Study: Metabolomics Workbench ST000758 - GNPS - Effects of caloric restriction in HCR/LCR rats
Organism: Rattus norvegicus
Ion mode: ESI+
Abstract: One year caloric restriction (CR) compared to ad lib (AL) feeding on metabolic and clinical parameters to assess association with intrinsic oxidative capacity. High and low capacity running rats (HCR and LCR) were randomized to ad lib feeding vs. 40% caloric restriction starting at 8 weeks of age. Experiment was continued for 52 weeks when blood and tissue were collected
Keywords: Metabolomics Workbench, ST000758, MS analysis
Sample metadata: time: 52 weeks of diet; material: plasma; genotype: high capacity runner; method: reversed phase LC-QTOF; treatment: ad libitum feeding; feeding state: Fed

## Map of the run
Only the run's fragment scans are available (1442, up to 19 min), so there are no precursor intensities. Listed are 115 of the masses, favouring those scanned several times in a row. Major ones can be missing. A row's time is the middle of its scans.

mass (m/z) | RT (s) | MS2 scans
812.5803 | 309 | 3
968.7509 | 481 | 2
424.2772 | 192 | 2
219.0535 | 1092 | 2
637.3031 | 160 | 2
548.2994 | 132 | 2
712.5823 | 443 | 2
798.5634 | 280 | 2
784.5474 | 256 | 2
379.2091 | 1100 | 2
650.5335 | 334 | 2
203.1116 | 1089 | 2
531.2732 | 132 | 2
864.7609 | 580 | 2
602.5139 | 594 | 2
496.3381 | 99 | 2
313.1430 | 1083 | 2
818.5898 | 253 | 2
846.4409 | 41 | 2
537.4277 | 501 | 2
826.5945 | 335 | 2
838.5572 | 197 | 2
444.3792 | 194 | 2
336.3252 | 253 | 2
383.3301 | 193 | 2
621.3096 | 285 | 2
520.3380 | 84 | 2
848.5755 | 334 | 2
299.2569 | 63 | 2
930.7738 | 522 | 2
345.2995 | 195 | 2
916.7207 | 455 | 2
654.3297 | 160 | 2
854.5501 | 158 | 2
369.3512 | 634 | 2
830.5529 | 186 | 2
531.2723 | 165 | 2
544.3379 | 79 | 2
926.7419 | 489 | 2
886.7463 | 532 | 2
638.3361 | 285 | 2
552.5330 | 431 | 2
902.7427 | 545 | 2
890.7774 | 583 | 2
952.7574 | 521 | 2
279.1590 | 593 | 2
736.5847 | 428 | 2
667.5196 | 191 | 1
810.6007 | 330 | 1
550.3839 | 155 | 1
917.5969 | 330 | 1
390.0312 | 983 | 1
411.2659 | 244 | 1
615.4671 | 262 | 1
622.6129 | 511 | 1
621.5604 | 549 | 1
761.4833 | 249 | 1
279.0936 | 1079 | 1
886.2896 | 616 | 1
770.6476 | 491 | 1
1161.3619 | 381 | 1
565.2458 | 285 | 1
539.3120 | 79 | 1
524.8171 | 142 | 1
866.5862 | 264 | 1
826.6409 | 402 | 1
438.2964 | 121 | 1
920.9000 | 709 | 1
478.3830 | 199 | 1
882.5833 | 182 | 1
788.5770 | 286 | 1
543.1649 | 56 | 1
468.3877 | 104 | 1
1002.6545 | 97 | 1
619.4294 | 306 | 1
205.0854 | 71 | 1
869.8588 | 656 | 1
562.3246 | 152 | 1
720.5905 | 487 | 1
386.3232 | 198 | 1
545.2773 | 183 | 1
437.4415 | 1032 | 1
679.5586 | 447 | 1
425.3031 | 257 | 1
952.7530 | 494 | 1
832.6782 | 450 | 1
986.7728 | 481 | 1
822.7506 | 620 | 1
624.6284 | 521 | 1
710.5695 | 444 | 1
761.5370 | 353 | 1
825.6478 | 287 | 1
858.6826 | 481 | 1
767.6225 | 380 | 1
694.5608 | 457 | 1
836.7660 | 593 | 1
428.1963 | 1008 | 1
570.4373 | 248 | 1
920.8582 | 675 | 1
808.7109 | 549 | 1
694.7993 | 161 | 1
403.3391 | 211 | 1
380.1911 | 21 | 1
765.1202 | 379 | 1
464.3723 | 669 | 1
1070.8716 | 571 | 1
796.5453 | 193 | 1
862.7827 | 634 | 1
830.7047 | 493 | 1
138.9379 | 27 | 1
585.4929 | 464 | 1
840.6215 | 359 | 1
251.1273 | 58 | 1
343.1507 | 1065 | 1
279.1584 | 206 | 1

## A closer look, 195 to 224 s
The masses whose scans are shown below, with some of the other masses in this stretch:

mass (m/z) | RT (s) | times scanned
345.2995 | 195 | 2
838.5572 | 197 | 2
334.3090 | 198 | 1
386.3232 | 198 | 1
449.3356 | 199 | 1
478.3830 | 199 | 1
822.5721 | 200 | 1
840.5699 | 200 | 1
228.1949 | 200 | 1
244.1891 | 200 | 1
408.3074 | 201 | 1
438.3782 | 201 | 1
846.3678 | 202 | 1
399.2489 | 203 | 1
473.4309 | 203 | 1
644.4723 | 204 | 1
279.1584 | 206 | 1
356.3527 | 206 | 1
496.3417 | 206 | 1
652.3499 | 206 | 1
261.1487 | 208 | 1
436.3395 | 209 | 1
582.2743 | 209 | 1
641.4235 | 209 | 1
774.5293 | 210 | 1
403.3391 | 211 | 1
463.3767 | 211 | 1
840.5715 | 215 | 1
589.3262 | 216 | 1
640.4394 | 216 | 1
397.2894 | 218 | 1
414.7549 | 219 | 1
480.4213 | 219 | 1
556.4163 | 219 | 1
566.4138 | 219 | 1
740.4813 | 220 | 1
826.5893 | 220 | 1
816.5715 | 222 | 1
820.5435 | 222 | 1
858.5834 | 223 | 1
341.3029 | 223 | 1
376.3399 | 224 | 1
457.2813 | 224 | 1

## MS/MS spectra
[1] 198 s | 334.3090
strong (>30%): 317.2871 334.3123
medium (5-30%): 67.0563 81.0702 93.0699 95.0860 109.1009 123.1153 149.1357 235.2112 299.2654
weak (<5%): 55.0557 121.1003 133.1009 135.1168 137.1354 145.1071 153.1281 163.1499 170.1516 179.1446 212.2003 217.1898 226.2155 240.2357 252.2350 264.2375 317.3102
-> The ion is C22H40NO+. A better scan would help confirm this.

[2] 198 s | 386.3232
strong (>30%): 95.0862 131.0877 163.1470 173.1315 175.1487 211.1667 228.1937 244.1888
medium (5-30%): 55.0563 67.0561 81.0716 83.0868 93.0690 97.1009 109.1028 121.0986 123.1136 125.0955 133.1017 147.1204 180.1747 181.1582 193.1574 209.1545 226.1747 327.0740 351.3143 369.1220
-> Best ion formula, uncertain: C22H44NO4+. A better scan would help confirm this.

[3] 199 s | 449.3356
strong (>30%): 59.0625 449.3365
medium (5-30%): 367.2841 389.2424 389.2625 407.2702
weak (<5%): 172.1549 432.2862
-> The ion is C26H45N2O4+. Another ion of the same compound would help confirm this.

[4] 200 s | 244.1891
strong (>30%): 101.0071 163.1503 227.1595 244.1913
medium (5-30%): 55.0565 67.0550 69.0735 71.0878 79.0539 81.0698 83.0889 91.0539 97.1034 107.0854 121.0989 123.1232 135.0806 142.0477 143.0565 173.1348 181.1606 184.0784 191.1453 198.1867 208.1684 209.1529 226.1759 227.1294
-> The ion is C13H26NO3+. A better scan would help confirm this.

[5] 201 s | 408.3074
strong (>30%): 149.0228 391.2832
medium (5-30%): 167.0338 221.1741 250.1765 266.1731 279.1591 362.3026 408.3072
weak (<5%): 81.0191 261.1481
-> C24H42NO4+; most likely C24H38O4 as [M+NH4]+. No structure assigned. (p = 0.87).
Peak formulas, by exact mass:
  m/z 149.0228 C8H5O3+
  m/z 167.0338 C8H7O4+
  m/z 221.1741 C11H25O4+
  m/z 279.1591 C16H23O4+
  m/z 391.2832 C24H39O4+
  m/z 408.3072 C24H42NO4+ precursor

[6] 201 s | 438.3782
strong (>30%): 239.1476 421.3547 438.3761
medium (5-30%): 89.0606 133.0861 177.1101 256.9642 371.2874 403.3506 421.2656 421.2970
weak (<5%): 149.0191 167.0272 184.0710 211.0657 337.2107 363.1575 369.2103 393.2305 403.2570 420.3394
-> C23H52NO6+; most likely C23H48O6 as [M+NH4]+. No structure assigned. (p = 0.91). Class: Organooxygen compounds. A better scan would help confirm this.
Peak formulas, by exact mass:
  m/z 239.1476 C10H23O6+
  m/z 421.3547 C23H49O6+
  m/z 438.3761 C23H52NO6+ precursor
Structure candidates for C23H48O6 [M+NH4]+, most likely first:
  2-[2-[2-[2-(2-tridecoxyethoxy)ethoxy]ethoxy]ethoxy]ethanol, CCCCCCCCCCCCCOCCOCCOCCOCCOCCO 0.34
  none of these 0.66

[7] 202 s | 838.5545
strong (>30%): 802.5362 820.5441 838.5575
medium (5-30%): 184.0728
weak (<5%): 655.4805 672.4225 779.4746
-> A weak lead: PC 38:6;O2, C46H80NO10P, [M+H]+. (p = 0.51).
Peak formulas, by exact mass:
  m/z 184.0728 C5H15NO4P+
  m/z 802.5362 C46H77NO8P+
  m/z 820.5441 C46H79NO9P+
  m/z 838.5575 C46H81NO10P+ precursor

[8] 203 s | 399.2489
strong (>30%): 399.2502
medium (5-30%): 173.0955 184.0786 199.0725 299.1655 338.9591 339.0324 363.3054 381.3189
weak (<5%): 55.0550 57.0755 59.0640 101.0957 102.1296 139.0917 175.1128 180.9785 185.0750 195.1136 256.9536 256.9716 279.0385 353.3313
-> Best ion formula, uncertain: C18H40O7P+.

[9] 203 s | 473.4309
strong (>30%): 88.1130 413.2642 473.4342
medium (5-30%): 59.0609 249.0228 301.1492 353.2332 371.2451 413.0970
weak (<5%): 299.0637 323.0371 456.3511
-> Fragments with one fitting formula: 88.1130 C5H14N+, 59.0609 C2H7N2+.

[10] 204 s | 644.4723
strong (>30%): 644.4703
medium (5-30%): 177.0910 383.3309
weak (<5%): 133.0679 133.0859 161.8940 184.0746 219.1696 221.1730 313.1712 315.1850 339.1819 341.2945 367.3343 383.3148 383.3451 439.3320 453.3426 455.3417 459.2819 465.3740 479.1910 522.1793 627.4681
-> Best ion formula, uncertain: C35H66NO9+. (p = 0.57).
Peak formulas, by exact mass:
  m/z 177.0910 C11H13O2+
  m/z 339.1819 C18H27O6+
  m/z 383.3148 C23H43O4+
  m/z 453.3426 C23H49O8+
  m/z 459.2819 C23H41NO8+•
  m/z 465.3740 C32H49O2+
  m/z 644.4703 C35H66NO9+ precursor

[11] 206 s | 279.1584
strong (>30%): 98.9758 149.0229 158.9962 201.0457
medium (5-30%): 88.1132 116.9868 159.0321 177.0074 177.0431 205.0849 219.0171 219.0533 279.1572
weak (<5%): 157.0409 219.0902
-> Reads as calcium adduct ion (CaC10H27N2O4+). (p = 0.73)

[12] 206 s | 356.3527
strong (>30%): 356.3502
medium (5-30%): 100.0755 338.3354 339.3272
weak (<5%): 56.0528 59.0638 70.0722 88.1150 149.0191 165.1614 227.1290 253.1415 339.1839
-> Best ion formula, uncertain: C22H46NO2+. (p = 0.71).
Peak formulas, by exact mass:
  m/z 100.0755 C5H10NO+
  m/z 339.3272 C22H43O2+
  m/z 356.3502 C22H46NO2+ precursor

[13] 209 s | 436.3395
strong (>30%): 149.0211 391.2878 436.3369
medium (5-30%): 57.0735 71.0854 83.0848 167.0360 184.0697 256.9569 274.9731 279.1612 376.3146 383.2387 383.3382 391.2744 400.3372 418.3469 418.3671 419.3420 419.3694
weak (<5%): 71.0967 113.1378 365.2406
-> Fragments with one fitting formula: 83.0848 C6H11+, 71.0854 C5H11+.

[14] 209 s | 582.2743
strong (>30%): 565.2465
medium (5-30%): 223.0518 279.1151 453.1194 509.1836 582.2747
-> Best ion formula, uncertain: C29H46NO7P2+. (p = 0.59).
Peak formulas, by exact mass:
  m/z 223.0518 C11H12O3P+
  m/z 509.1836 C25H35O7P2+
  m/z 565.2465 C29H43O7P2+
  m/z 582.2747 C29H46NO7P2+ precursor

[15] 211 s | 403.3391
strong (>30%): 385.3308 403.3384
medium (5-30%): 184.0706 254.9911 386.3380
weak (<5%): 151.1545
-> Tentatively [3-hydroxy-2,2-bis(hydroxymethyl)propyl] octadecanoate, CCCCCCCCCCCCCCCCCC(=O)OCC(CO)(CO)CO or a related isomer (C23H46O5, [M+H]+). (p = 0.50).
Peak formulas, by exact mass:
  m/z 385.3308 C23H45O4+
  m/z 403.3384 C23H47O5+ precursor
Structure candidates for C23H46O5 [M+H]+, most likely first:
  [3-hydroxy-2,2-bis(hydroxymethyl)propyl] octadecanoate, CCCCCCCCCCCCCCCCCC(=O)OCC(CO)(CO)CO 0.22
  CC(CCC(C(=O)OCC(CO)(CO)CO)C(C)CC(C)(C)C)CC(C)(C)C 0.06
  none of these 0.72

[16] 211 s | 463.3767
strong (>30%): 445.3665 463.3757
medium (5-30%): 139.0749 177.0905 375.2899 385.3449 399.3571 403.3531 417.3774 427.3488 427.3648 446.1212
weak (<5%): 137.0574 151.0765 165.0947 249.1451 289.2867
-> Best ion formula, uncertain: C29H51O4+. A better scan would help confirm this. (p = 0.70).
Peak formulas, by exact mass:
  m/z 139.0749 C8H11O2+
  m/z 177.0905 C11H13O2+
  m/z 375.2899 C24H39O3+
  m/z 385.3449 C27H45O+
  m/z 445.3665 C29H49O3+
  m/z 463.3757 C29H51O4+ precursor

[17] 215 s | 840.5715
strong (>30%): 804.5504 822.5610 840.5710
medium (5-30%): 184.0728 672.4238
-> Best ion formula, uncertain: C46H83NO10P+. Another ion of the same compound would help confirm this. (p = 0.61).
Peak formulas, by exact mass:
  m/z 184.0728 C5H15NO4P+
  m/z 672.4238 C35H63NO9P+
  m/z 804.5504 C46H79NO8P+
  m/z 822.5610 C46H81NO9P+
  m/z 840.5710 C46H83NO10P+ precursor

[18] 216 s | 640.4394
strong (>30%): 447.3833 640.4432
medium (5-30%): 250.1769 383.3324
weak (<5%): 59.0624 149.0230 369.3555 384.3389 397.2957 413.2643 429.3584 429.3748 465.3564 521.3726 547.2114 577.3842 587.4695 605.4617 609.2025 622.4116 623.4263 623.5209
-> Best ion formula, uncertain: C35H62NO9+. (p = 0.56).
Peak formulas, by exact mass:
  m/z 149.0230 C8H5O3+
  m/z 383.3324 C27H43O+
  m/z 397.2957 C23H41O5+
  m/z 429.3584 C25H49O5+
  m/z 429.3748 C29H49O2+
  m/z 447.3833 C29H51O3+
  m/z 465.3564 C28H49O5+
  m/z 640.4432 C35H62NO9+ precursor

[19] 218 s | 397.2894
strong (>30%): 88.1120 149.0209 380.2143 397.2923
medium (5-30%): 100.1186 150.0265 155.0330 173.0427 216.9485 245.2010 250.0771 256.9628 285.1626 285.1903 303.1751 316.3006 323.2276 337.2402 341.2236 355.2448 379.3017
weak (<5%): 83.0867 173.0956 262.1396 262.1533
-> Neutral losses: C3H6 to 355.2448. Fragments with one fitting formula: 88.1120 C5H14N+.

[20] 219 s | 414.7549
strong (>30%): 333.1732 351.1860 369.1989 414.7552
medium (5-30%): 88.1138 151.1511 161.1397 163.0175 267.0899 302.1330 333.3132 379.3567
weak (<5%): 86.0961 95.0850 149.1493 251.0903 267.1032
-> Fragments with one fitting formula: 161.1397 C6H17N4O+, 86.0961 C5H12N+.

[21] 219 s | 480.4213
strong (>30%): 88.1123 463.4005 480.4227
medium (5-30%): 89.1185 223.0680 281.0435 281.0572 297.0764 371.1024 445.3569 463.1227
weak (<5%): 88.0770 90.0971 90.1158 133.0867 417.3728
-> Best ion formula, uncertain: C26H58NO6+. (p = 0.56).
Peak formulas, by exact mass:
  m/z 463.4005 C26H55O6+
  m/z 480.4227 C26H58NO6+ precursor

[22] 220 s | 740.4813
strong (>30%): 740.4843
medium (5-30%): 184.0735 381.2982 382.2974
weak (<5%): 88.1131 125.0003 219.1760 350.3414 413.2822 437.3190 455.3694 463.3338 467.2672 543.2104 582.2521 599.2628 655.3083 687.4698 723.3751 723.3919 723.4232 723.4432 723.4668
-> A weak lead: PS O-32:2, C38H72NO9P, [M+Na]+. Another ion of the same compound would help confirm this. (p = 0.53).
Peak formulas, by exact mass:
  m/z 88.1131 C5H14N+
  m/z 413.2822 C23H42O4P+
  m/z 740.4843 C38H72NNaO9P+ precursor

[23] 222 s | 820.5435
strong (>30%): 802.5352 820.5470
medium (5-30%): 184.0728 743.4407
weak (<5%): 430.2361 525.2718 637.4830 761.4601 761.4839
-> Probably PC 36:4;O, C44H80NO9P, as [M+Na]+. Another ion of the same compound would help confirm this. (p = 0.70).
Peak formulas, by exact mass:
  m/z 802.5352 C44H78NNaO8P+
  m/z 820.5470 C44H80NNaO9P+ precursor

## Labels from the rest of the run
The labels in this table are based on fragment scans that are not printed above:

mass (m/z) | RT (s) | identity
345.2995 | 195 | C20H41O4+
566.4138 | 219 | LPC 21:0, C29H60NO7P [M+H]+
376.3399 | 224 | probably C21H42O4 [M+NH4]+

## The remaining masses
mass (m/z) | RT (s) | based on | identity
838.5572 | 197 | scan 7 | tentatively PC 38:6;O2, C46H80NO10P [M+H]+
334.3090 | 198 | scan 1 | probably C22H40NO+
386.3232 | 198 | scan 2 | tentatively C22H44NO4+
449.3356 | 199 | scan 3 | probably C26H45N2O4+
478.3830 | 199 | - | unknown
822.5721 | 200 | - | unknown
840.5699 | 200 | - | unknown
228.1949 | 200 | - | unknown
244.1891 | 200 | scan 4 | probably C13H26NO3+
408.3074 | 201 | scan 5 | probably C24H38O4 [M+NH4]+
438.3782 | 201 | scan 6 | probably C23H48O6 [M+NH4]+
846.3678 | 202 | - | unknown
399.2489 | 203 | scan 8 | tentatively C18H40O7P+
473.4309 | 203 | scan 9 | unknown
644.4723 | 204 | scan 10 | tentatively C35H66NO9+
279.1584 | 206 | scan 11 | probably a calcium adduct ion
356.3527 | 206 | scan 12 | tentatively C22H46NO2+
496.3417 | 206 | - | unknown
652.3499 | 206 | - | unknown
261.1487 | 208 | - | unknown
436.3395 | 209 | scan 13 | unknown
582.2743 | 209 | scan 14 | tentatively C29H46NO7P2+
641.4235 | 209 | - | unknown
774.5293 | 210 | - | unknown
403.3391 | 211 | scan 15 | tentatively [3-hydroxy-2,2-bis(hydroxymethyl)propyl] octadecanoate or an isomer, C23H46O5 [M+H]+, usually a lab contaminant
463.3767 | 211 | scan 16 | tentatively C29H51O4+
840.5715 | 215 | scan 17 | tentatively C46H83NO10P+
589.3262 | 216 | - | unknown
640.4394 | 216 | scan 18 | tentatively C35H62NO9+
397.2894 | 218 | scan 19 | unknown
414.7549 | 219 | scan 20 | unknown
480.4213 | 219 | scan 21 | tentatively C26H58NO6+
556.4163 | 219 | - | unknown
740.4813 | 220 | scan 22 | tentatively PS O-32:2, C38H72NO9P [M+Na]+
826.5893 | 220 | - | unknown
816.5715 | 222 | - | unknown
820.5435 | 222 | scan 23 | likely PC 36:4;O, C44H80NO9P [M+Na]+
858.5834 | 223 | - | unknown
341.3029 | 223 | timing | probably [M+H-H2O]+ of the molecule that gives 376.3399 (C21H42O4)
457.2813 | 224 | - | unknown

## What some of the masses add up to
- At 224 s, 2 masses probably come from one molecule, C21H42O4: 376.3399 [M+NH4]+ and 341.3029 [M+H-H2O]+.